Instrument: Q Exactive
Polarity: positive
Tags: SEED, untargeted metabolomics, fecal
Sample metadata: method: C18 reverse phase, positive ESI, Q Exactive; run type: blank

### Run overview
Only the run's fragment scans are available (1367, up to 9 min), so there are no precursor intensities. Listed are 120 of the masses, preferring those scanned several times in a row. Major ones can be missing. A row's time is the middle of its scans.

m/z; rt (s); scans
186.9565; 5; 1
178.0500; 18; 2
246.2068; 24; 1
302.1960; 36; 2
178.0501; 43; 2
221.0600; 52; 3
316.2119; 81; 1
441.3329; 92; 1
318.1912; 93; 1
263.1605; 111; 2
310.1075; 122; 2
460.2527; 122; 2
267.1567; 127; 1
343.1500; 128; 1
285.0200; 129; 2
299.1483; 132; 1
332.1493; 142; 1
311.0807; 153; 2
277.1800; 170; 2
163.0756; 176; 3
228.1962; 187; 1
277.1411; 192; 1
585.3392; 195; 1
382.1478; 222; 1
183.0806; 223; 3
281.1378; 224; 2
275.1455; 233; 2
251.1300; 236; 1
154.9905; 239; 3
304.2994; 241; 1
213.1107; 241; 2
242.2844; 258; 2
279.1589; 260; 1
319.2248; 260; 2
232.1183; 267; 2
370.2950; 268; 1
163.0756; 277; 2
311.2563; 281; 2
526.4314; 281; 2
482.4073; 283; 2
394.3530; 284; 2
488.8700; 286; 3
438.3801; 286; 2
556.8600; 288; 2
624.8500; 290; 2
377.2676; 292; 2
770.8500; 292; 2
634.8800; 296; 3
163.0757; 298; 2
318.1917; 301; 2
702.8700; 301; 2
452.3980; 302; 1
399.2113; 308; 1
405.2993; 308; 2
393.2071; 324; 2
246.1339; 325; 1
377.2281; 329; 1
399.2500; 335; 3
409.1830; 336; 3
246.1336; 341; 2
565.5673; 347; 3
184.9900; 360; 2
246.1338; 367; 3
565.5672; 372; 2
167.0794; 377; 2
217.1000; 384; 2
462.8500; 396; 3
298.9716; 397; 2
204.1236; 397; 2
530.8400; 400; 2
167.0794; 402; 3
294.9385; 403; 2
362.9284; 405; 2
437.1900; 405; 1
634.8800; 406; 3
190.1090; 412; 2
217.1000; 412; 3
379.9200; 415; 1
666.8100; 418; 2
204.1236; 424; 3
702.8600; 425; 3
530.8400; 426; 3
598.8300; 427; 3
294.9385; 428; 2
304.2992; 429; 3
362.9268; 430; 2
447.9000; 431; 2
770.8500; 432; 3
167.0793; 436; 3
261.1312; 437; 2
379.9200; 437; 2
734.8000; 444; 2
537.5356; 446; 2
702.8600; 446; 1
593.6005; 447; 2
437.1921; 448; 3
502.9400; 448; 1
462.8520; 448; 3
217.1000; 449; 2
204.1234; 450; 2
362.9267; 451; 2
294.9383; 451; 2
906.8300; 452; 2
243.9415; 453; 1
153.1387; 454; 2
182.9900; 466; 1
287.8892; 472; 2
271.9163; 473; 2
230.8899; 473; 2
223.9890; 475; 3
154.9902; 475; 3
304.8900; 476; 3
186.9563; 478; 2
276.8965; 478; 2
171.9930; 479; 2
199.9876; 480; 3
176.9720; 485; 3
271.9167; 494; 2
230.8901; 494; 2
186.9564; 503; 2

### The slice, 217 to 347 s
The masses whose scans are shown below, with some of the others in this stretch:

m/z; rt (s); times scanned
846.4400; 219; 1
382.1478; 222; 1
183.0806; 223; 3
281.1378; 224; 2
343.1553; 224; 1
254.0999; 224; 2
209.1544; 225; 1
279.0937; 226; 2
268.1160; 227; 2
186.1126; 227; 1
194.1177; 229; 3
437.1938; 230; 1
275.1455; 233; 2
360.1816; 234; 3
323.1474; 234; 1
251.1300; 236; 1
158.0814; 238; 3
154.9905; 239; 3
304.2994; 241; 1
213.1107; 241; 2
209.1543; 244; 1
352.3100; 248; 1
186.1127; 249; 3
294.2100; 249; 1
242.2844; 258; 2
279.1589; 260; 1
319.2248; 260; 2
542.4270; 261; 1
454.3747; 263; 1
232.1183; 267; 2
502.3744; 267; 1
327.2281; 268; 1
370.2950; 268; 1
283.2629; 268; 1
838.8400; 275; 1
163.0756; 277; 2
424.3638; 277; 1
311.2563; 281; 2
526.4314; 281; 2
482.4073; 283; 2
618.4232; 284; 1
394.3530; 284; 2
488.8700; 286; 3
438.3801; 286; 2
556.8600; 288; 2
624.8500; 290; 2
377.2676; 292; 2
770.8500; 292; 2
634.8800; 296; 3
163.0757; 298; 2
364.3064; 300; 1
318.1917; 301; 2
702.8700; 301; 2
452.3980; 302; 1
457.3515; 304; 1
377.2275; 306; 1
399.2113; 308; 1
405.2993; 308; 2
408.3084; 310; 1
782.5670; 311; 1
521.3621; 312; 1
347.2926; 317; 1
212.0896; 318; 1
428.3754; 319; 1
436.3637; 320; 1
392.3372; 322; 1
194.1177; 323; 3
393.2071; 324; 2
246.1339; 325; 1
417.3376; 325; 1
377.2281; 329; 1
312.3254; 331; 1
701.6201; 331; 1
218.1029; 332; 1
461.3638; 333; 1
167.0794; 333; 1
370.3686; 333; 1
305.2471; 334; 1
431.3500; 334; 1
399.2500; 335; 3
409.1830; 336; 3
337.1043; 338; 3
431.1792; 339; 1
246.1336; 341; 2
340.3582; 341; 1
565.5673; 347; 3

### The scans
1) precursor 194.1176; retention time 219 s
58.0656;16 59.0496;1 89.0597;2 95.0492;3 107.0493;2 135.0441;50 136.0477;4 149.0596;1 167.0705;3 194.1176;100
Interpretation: Tentatively (4-carboxyphenyl)methyl-trimethylazanium, C[N+](C)(C)Cc1ccc(C(=O)O)cc1 or a related isomer (C11H16NO2, [M]+). (p = 0.52).
Peaks:
- 194.1176 C11H16NO2+ (precursor)
- 135.0441 C8H7O2+
- 107.0493 C7H7O+
- 95.0492 C6H7O+
- 58.0656 C3H8N+
Structure candidates for C11H16NO2 [M]+, most likely first:
- (4-carboxyphenyl)methyl-trimethylazanium, C[N+](C)(C)Cc1ccc(C(=O)O)cc1, p=0.39
- (3-carboxyphenyl)methyl-trimethylazanium, C[N+](C)(C)Cc1cccc(C(=O)O)c1, p=0.06
- other, p=0.55

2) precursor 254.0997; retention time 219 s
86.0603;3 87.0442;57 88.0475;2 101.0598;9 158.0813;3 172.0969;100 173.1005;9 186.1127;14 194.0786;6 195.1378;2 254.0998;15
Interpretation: [M+Na]+ of C10H17NO5; best candidate, uncertain: 2-[acetyl(2-acetyloxyethyl)amino]ethyl acetate, CC(=O)OCCN(CCOC(C)=O)C(C)=O. (p = 0.65).
Peaks:
- 254.0998 C10H17NNaO5+ (precursor)
- 194.0786 C8H13NNaO3+
- 186.1127 C9H16NO3+
- 172.0969 C8H14NO3+
- 101.0598 C5H9O2+
- 87.0442 C4H7O2+
Structure candidates for C10H17NO5 [M+Na]+, most likely first:
- 2-[acetyl(2-acetyloxyethyl)amino]ethyl acetate, CC(=O)OCCN(CCOC(C)=O)C(C)=O, p=0.65
- other, p=0.35

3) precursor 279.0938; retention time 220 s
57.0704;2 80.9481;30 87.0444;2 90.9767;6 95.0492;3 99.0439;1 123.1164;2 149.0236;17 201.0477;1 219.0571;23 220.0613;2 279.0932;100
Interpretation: Composition C18H16OP+; not identified further.

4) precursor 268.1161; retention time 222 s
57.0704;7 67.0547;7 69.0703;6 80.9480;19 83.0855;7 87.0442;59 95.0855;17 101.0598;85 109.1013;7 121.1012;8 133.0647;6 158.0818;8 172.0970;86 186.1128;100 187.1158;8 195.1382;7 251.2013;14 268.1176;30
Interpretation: Fragments with one fitting formula: 158.0818 C7H12NO3+, 121.1012 C9H13+, 109.1013 C8H13+, 95.0855 C7H11+, 87.0442 C4H7O2+, 83.0855 C6H11+, 69.0703 C5H9+, 67.0547 C5H7+, 57.0704 C4H9+.

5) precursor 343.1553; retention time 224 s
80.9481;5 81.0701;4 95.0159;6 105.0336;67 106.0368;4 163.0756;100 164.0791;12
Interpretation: [M+H]+ of C20H22O5; best candidate, uncertain: Di(propylene glycol) dibenzoate, CC(COCC(C)OC(=O)c1ccccc1)OC(=O)c1ccccc1. (p = 0.60). Likely class: Benzene and substituted derivatives.
Peaks:
- 163.0756 C10H11O2+
- 105.0336 C7H5O+
- 81.0701 C6H9+
Structure candidates for C20H22O5 [M+H]+, most likely first:
- Di(propylene glycol) dibenzoate, CC(COCC(C)OC(=O)c1ccccc1)OC(=O)c1ccccc1, p=0.60
- 2-(2-benzoyloxypropoxy)propyl benzoate, CC(COC(=O)c1ccccc1)OCC(C)OC(=O)c1ccccc1, p=0.11
- 3-(3-benzoyloxypropoxy)propyl benzoate, O=C(OCCCOCCCOC(=O)c1ccccc1)c1ccccc1, p=0.10
- 2-(1-benzoyloxypropan-2-yloxy)propyl benzoate, CC(COC(=O)c1ccccc1)OC(C)COC(=O)c1ccccc1, p=0.09
- other, p=0.10

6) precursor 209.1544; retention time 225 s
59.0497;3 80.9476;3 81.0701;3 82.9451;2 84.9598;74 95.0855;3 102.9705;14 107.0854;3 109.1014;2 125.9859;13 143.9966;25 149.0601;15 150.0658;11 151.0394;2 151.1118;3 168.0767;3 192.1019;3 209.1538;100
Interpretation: Ion formula probably C13H21O2+. This scan alone may not settle the call. Much of the strong signal is not assigned to this ion.

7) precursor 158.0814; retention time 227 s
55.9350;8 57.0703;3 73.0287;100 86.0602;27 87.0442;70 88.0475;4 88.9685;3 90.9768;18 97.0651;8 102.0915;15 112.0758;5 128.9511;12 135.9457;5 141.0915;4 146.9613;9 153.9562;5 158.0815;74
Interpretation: Ion formula probably C7H12NO3+. (p = 0.81).
Peaks:
- 158.0815 C7H12NO3+ (precursor)
- 112.0758 C6H10NO+
- 102.0915 C5H12NO+
- 97.0651 C6H9O+
- 87.0442 C4H7O2+
- 86.0602 C4H8NO+
- 73.0287 C3H5O2+

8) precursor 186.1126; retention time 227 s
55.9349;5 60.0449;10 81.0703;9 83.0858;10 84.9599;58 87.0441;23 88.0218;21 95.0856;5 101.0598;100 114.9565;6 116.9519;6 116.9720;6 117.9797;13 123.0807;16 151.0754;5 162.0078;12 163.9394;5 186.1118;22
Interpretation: C9H16NO3+; most likely C9H15NO3 as [M+H]+. No structure assigned. (p = 0.75).
Peaks:
- 186.1118 C9H16NO3+ (precursor)
- 151.0754 C9H11O2+
- 123.0807 C8H11O+
- 101.0598 C5H9O2+
- 95.0856 C7H11+
- 87.0441 C4H7O2+
- 83.0858 C6H11+
- 81.0703 C6H9+
- 60.0449 C2H6NO+

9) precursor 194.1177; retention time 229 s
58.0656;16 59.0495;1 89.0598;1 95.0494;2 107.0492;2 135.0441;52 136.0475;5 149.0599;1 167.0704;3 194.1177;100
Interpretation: Tentatively (4-carboxyphenyl)methyl-trimethylazanium, C[N+](C)(C)Cc1ccc(C(=O)O)cc1 or a related isomer (C11H16NO2, [M]+). (p = 0.52).
Peaks:
- 194.1177 C11H16NO2+ (precursor)
- 135.0441 C8H7O2+
- 107.0492 C7H7O+
- 95.0494 C6H7O+
- 58.0656 C3H8N+
Structure candidates for C11H16NO2 [M]+, most likely first:
- (4-carboxyphenyl)methyl-trimethylazanium, C[N+](C)(C)Cc1ccc(C(=O)O)cc1, p=0.39
- (3-carboxyphenyl)methyl-trimethylazanium, C[N+](C)(C)Cc1cccc(C(=O)O)c1, p=0.06
- other, p=0.55

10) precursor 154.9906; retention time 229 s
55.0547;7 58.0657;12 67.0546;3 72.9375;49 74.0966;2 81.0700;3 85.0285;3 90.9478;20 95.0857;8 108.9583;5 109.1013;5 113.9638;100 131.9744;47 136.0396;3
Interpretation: Likely inorganic or metal-containing ion. (p = 0.80)

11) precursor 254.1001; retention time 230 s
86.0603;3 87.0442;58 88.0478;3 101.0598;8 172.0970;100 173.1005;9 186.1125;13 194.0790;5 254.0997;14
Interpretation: [M+Na]+ of C10H17NO5; best candidate, uncertain: 2-[acetyl(2-acetyloxyethyl)amino]ethyl acetate, CC(=O)OCCN(CCOC(C)=O)C(C)=O. (p = 0.65).
Peaks:
- 254.0997 C10H17NNaO5+ (precursor)
- 194.0790 C8H13NNaO3+
- 186.1125 C9H16NO3+
- 172.0970 C8H14NO3+
- 101.0598 C5H9O2+
- 87.0442 C4H7O2+
Structure candidates for C10H17NO5 [M+Na]+, most likely first:
- 2-[acetyl(2-acetyloxyethyl)amino]ethyl acetate, CC(=O)OCCN(CCOC(C)=O)C(C)=O, p=0.65
- other, p=0.35

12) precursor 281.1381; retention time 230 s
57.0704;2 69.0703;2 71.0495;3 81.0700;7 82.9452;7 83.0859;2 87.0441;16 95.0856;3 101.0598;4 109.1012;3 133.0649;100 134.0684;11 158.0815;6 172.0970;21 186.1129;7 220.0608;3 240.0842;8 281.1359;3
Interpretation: C15H21O5+; most likely C15H20O5 as [M+H]+. No structure assigned. (p = 0.84).
Peaks:
- 281.1359 C15H21O5+ (precursor)
- 133.0649 C9H9O+
- 87.0441 C4H7O2+
- 81.0700 C6H9+

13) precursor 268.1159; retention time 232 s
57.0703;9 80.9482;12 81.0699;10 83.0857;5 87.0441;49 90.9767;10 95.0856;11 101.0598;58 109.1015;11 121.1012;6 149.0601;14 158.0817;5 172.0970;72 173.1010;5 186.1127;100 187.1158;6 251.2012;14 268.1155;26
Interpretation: Fragments with one fitting formula: 158.0817 C7H12NO3+, 109.1015 C8H13+, 95.0856 C7H11+, 87.0441 C4H7O2+, 81.0699 C6H9+, 57.0703 C4H9+. Candidate ion formulas, none certain: C11H17F3NO3+, score 0.08.

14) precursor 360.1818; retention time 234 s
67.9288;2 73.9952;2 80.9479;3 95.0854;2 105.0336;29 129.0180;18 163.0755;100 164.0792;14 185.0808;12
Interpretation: [M+NH4]+ of C20H22O5; best candidate, uncertain: Di(propylene glycol) dibenzoate, CC(COCC(C)OC(=O)c1ccccc1)OC(=O)c1ccccc1. (p = 0.61). Likely class: Benzene and substituted derivatives.
Peaks:
- 185.0808 C9H13O4+
- 163.0755 C10H11O2+
- 129.0180 C5H5O4+
- 105.0336 C7H5O+
Structure candidates for C20H22O5 [M+NH4]+, most likely first:
- Di(propylene glycol) dibenzoate, CC(COCC(C)OC(=O)c1ccccc1)OC(=O)c1ccccc1, p=0.61
- 2-(2-benzoyloxypropoxy)propyl benzoate, CC(COC(=O)c1ccccc1)OCC(C)OC(=O)c1ccccc1, p=0.14
- 2-(1-benzoyloxypropan-2-yloxy)propyl benzoate, CC(COC(=O)c1ccccc1)OC(C)COC(=O)c1ccccc1, p=0.06
- 3-(3-benzoyloxypropoxy)propyl benzoate, O=C(OCCCOCCCOC(=O)c1ccccc1)c1ccccc1, p=0.04
- other, p=0.15

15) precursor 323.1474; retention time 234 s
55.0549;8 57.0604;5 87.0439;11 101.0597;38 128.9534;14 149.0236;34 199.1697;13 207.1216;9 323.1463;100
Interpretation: Fragments with one fitting formula: 87.0439 C4H7O2+, 55.0549 C4H7+.

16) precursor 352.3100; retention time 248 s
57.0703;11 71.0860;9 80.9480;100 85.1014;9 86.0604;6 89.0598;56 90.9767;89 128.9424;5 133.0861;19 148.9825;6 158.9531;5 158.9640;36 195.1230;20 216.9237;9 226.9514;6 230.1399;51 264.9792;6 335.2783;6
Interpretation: Fragments with one fitting formula: 89.0598 C4H9O2+, 86.0604 C4H8NO+, 85.1014 C6H13+, 71.0860 C5H11+, 57.0703 C4H9+. Possible markers: 89.0598 (polyethylene glycol unit).

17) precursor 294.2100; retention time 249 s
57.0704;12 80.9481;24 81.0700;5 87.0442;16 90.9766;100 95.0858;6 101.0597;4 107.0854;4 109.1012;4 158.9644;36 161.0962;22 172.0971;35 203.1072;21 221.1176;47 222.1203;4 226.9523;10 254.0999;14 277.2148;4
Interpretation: Fragments with one fitting formula: 87.0442 C4H7O2+, 57.0704 C4H9+.

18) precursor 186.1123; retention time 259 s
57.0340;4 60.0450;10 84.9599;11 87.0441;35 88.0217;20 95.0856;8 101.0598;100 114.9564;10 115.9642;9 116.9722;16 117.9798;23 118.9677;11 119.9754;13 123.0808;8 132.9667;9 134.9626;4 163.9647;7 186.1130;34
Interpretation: Ion formula probably C9H16NO3+. (p = 0.76).
Peaks:
- 186.1130 C9H16NO3+ (precursor)
- 123.0808 C8H11O+
- 101.0598 C5H9O2+
- 95.0856 C7H11+
- 87.0441 C4H7O2+
- 60.0450 C2H6NO+
- 57.0340 C3H5O+

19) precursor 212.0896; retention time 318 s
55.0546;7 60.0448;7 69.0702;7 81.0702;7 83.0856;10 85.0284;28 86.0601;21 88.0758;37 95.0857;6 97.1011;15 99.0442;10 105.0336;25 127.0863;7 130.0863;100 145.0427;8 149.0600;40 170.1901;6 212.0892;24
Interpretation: C8H15NNaO4+; most likely C8H15NO4 as [M+Na]+. No structure assigned. (p = 0.77). Likely class: Carboxylic acids and derivatives. This ion alone may not settle the call.
Peaks:
- 212.0892 C8H15NNaO4+ (precursor)
- 130.0863 C6H12NO2+
- 105.0336 C7H5O+
- 99.0442 C5H7O2+
- 97.1011 C7H13+
- 95.0857 C7H11+
- 88.0758 C4H10NO+
- 86.0601 C4H8NO+
- 85.0284 C4H5O2+
- 83.0856 C6H11+
- 81.0702 C6H9+
- 69.0702 C5H9+
- 60.0448 C2H6NO+
- 55.0546 C4H7+

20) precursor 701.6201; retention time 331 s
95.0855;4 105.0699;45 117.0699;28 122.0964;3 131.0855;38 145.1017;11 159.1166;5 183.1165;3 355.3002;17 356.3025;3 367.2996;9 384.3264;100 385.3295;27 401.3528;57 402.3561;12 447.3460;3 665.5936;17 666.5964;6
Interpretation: Tentatively CCCCCCC(O)CCCCCCCCCCC(=O)NCc1cccc(CNC(=O)CCCCCCCCCCC(O)CCCCCC)c1 or a related isomer (C44H80N2O4, [M+H]+). (p = 0.52).
Peaks:
- 401.3528 C26H45N2O+
- 384.3264 C26H42NO+
- 367.2996 C26H39O+
- 355.3002 C25H39O+
- 159.1166 C12H15+
- 145.1017 C11H13+
- 131.0855 C10H11+
- 117.0699 C9H9+
- 105.0699 C8H9+

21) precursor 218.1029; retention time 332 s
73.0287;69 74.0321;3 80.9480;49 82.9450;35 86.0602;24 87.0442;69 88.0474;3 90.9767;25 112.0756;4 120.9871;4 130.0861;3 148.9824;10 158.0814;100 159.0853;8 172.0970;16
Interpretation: C9H16NO5+; most likely C9H15NO5 as [M+H]+. No structure assigned. (p = 0.82).
Peaks:
- 172.0970 C8H14NO3+
- 158.0814 C7H12NO3+
- 112.0756 C6H10NO+
- 87.0442 C4H7O2+
- 86.0602 C4H8NO+
- 73.0287 C3H5O2+
Structure candidates for C9H15NO5 [M+H]+, most likely first:
- 2-[2-acetyloxyethyl(formyl)amino]ethyl acetate, CC(=O)OCCN(C=O)CCOC(C)=O, p=0.11
- other, p=0.89

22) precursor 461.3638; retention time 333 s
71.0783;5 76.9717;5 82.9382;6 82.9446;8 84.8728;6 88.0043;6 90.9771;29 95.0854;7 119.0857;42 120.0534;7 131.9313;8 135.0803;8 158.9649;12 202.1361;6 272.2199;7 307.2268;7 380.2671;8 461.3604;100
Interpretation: Ion formula probably C29H49O4+. This scan alone may not settle the call.

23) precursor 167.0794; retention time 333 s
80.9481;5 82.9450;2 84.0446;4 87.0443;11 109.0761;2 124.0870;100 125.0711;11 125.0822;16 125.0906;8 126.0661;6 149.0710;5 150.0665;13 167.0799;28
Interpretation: Fragments with one fitting formula: 126.0661 C5H8N3O+, 87.0443 C4H7O2+.

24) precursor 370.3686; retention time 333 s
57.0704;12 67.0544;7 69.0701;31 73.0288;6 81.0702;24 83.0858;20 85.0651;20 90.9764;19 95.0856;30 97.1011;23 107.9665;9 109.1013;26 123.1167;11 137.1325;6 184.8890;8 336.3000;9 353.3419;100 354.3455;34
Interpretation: Ion formula probably C23H48NO2+. This ion alone may not settle the call. (p = 0.65).
Peaks:
- 353.3419 C23H45O2+
- 137.1325 C10H17+
- 123.1167 C9H15+
- 109.1013 C8H13+
- 97.1011 C7H13+
- 95.0856 C7H11+
- 85.0651 C5H9O+
- 83.0858 C6H11+
- 81.0702 C6H9+
- 73.0288 C3H5O2+
- 69.0701 C5H9+
- 67.0544 C5H7+
- 57.0704 C4H9+

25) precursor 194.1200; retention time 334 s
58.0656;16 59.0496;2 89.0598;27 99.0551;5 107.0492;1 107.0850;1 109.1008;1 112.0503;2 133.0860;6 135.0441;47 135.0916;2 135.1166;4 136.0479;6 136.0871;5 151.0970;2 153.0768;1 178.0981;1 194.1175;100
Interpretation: C11H16NO2+; most likely C11H15NO2 as [M+H]+. No structure assigned. (p = 0.81).
Peaks:
- 194.1175 C11H16NO2+ (precursor)
- 135.1166 C10H15+
- 135.0441 C8H7O2+
- 59.0496 C3H7O+
- 58.0656 C3H8N+

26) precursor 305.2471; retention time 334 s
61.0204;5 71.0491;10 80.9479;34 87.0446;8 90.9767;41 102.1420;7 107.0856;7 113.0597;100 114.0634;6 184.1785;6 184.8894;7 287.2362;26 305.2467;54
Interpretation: C20H33O2+; most likely C20H32O2 as [M+H]+. No structure assigned. (p = 0.80).
Peaks:
- 305.2467 C20H33O2+ (precursor)
- 287.2362 C20H31O+
- 113.0597 C6H9O2+
- 107.0856 C8H11+
- 87.0446 C4H7O2+
- 71.0491 C4H7O+

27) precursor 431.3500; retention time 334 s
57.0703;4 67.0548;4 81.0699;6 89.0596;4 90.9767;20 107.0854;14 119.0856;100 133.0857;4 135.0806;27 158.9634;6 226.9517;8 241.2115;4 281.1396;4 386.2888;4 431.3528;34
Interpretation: Ion formula probably C28H47O3+. (p = 0.50).
Peaks:
- 431.3528 C28H47O3+ (precursor)
- 135.0806 C9H11O+
- 119.0856 C9H11+
- 107.0854 C8H11+
- 81.0699 C6H9+
- 67.0548 C5H7+

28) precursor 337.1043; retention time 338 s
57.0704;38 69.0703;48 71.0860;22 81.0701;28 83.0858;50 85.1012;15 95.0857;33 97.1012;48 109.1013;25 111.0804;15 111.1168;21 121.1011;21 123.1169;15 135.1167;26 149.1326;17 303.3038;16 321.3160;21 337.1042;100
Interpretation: Ion formula probably C18H18NaO5+. (p = 0.63).
Peaks:
- 337.1042 C18H18NaO5+ (precursor)
- 135.1167 C10H15+
- 121.1011 C9H13+
- 111.0804 C7H11O+
- 109.1013 C8H13+
- 97.1012 C7H13+
- 95.0857 C7H11+
- 85.1012 C6H13+
- 83.0858 C6H11+
- 81.0701 C6H9+
- 71.0860 C5H11+
- 69.0703 C5H9+
- 57.0704 C4H9+

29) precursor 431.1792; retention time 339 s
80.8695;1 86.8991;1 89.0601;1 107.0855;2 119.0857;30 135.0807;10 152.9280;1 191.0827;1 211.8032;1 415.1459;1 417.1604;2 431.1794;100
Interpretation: Fragments with one fitting formula: 119.0857 C9H11+, 107.0855 C8H11+.

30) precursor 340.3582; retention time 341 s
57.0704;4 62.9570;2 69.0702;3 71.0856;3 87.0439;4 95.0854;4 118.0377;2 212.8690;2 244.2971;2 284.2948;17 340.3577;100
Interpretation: C22H46NO+; most likely C22H45NO as [M+H]+. No structure assigned. (p = 0.88).
Peaks:
- 340.3577 C22H46NO+ (precursor)
- 284.2948 C18H38NO+
- 95.0854 C7H11+
- 71.0856 C5H11+
- 69.0702 C5H9+
- 57.0704 C4H9+

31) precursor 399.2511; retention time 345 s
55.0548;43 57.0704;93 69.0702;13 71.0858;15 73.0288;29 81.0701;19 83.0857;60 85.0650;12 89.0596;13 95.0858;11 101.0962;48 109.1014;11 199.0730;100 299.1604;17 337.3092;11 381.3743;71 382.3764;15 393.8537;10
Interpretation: [M+H]+ of C18H39O7P, probably Tri(butoxyethyl)phosphate, CCCCOCCOP(=O)(OCCOCCCC)OCCOCCCC. (p = 0.81).
Peaks:
- 299.1604 C12H28O6P+ (piece *OP(=O)(OCCOCCCC)OCCOCCCC)
- 199.0730 C6H16O5P+
- 109.1014 C8H13+
- 101.0962 C6H13O+ (piece *CCOCCCC)
- 95.0858 C7H11+
- 89.0596 C4H9O2+
- 85.0650 C5H9O+
- 83.0857 C6H11+
- 81.0701 C6H9+
- 73.0288 C3H5O2+
- 71.0858 C5H11+
- 69.0702 C5H9+
- 57.0704 C4H9+ (piece *CCCC)
- 55.0548 C4H7+
Structure candidates for C18H39O7P [M+H]+, most likely first:
- Tri(butoxyethyl)phosphate, CCCCOCCOP(=O)(OCCOCCCC)OCCOCCCC, p=0.81
- other, p=0.19

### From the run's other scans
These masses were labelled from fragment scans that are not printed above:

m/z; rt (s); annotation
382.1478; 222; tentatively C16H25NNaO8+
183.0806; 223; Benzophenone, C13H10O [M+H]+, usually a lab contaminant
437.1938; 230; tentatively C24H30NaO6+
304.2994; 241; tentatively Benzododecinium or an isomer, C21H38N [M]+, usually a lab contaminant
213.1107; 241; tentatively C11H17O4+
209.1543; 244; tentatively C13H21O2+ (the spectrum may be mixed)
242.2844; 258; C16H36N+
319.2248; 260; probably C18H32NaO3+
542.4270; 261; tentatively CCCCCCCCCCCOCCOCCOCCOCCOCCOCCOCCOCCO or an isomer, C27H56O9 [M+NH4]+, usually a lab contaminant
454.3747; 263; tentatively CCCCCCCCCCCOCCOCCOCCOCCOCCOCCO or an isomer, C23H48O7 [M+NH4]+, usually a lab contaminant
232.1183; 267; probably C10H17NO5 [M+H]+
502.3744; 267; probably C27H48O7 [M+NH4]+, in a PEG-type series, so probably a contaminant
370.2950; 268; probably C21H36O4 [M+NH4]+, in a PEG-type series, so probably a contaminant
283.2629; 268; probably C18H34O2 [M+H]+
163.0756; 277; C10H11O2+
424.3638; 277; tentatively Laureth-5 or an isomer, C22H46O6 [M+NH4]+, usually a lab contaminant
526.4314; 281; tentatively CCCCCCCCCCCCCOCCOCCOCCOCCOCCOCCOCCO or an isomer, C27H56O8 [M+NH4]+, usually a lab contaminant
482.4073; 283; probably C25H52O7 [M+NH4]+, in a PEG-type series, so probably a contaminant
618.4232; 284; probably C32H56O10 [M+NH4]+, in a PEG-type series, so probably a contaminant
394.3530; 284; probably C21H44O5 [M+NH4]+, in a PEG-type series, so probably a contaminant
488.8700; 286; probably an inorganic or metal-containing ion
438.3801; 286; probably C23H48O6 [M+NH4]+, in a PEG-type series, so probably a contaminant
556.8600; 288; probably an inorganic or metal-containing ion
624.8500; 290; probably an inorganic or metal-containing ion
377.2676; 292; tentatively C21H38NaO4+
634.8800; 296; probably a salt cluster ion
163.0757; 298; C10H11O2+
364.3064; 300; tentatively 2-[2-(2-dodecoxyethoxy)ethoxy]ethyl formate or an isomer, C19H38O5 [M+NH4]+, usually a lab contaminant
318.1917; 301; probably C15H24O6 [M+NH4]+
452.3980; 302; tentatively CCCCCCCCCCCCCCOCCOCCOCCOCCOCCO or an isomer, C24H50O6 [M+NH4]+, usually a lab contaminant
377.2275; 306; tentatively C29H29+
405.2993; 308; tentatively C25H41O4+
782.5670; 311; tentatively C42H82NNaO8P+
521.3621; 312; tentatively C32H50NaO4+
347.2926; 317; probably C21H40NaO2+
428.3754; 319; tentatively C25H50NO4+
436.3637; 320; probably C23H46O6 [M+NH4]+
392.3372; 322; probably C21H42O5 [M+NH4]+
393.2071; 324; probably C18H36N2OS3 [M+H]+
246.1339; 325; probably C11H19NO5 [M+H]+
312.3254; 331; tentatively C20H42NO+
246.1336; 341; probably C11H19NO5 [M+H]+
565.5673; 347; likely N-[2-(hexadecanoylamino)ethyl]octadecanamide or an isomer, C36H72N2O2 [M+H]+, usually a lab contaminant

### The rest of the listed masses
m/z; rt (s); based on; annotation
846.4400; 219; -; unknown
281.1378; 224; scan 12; probably C15H20O5 [M+H]+
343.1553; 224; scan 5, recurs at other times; tentatively Di(propylene glycol) dibenzoate, C20H22O5 [M+H]+, usually a lab contaminant (perhaps background, or a peak's tail)
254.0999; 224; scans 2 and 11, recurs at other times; tentatively 2-[acetyl(2-acetyloxyethyl)amino]ethyl acetate, C10H17NO5 [M+Na]+, usually a lab contaminant (perhaps background, or a peak's tail)
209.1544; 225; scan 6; tentatively C13H21O2+ (the spectrum may be mixed)
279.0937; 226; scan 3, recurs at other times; probably C18H16OP+ (perhaps background, or a peak's tail)
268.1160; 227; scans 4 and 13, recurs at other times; unknown (perhaps background, or a peak's tail)
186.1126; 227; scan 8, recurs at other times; probably C9H15NO3 [M+H]+ (perhaps background, or a peak's tail)
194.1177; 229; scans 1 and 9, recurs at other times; tentatively (4-carboxyphenyl)methyl-trimethylazanium or an isomer, C11H16NO2 [M]+, usually a lab contaminant (perhaps background, or a peak's tail)
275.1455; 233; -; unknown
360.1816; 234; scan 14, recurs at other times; tentatively Di(propylene glycol) dibenzoate, C20H22O5 [M+NH4]+, usually a lab contaminant (perhaps background, or a peak's tail)
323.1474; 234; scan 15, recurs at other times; unknown (perhaps background, or a peak's tail)
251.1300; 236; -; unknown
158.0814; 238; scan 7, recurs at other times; tentatively C7H12NO3+ (perhaps background, or a peak's tail)
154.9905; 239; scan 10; probably an inorganic or metal-containing ion
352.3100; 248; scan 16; unknown
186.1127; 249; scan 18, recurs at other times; tentatively C9H16NO3+ (perhaps background, or a peak's tail)
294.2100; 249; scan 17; unknown
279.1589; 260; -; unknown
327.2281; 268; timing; probably [M+2Na-H]+ of the molecule that gives 283.2629 (C18H34O2)
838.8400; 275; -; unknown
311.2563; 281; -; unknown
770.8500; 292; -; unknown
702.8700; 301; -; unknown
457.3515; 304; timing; probably [M+Na]+ of the molecule that gives 452.3980 (tentatively CCCCCCCCCCCCCCOCCOCCOCCOCCOCCO or an isomer), usually a lab contaminant
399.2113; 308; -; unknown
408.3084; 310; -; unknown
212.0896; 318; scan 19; probably C8H15NO4 [M+Na]+
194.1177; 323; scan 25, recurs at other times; probably C11H15NO2 [M+H]+ (perhaps background, or a peak's tail)
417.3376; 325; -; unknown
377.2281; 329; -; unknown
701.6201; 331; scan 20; tentatively CCCCCCC(O)CCCCCCCCCCC(=O)NCc1cccc(CNC(=O)CCCCCCCCCCC(O)CCCCCC)c1 or an isomer, C44H80N2O4 [M+H]+, usually a lab contaminant
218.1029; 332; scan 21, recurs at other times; probably C9H15NO5 [M+H]+ (perhaps background, or a peak's tail)
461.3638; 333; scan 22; tentatively C29H49O4+
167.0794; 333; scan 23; unknown
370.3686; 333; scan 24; tentatively C23H48NO2+
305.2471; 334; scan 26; probably C20H32O2 [M+H]+
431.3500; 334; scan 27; tentatively C28H47O3+
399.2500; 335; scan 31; likely Tri(butoxyethyl)phosphate, C18H39O7P [M+H]+, usually a lab contaminant
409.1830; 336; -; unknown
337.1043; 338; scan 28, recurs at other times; tentatively C18H18NaO5+ (perhaps background, or a peak's tail)
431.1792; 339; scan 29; unknown
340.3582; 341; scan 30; probably C22H45NO [M+H]+

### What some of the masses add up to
- At 268 s, 2 masses probably come from one molecule, C18H34O2: 283.2629 [M+H]+ and 327.2281 [M+2Na-H]+.
- At 302 s, 2 masses probably come from one molecule, tentatively CCCCCCCCCCCCCCOCCOCCOCCOCCOCCO or an isomer (C24H50O6), usually a lab contaminant: 452.3980 [M+NH4]+ and 457.3515 [M+Na]+.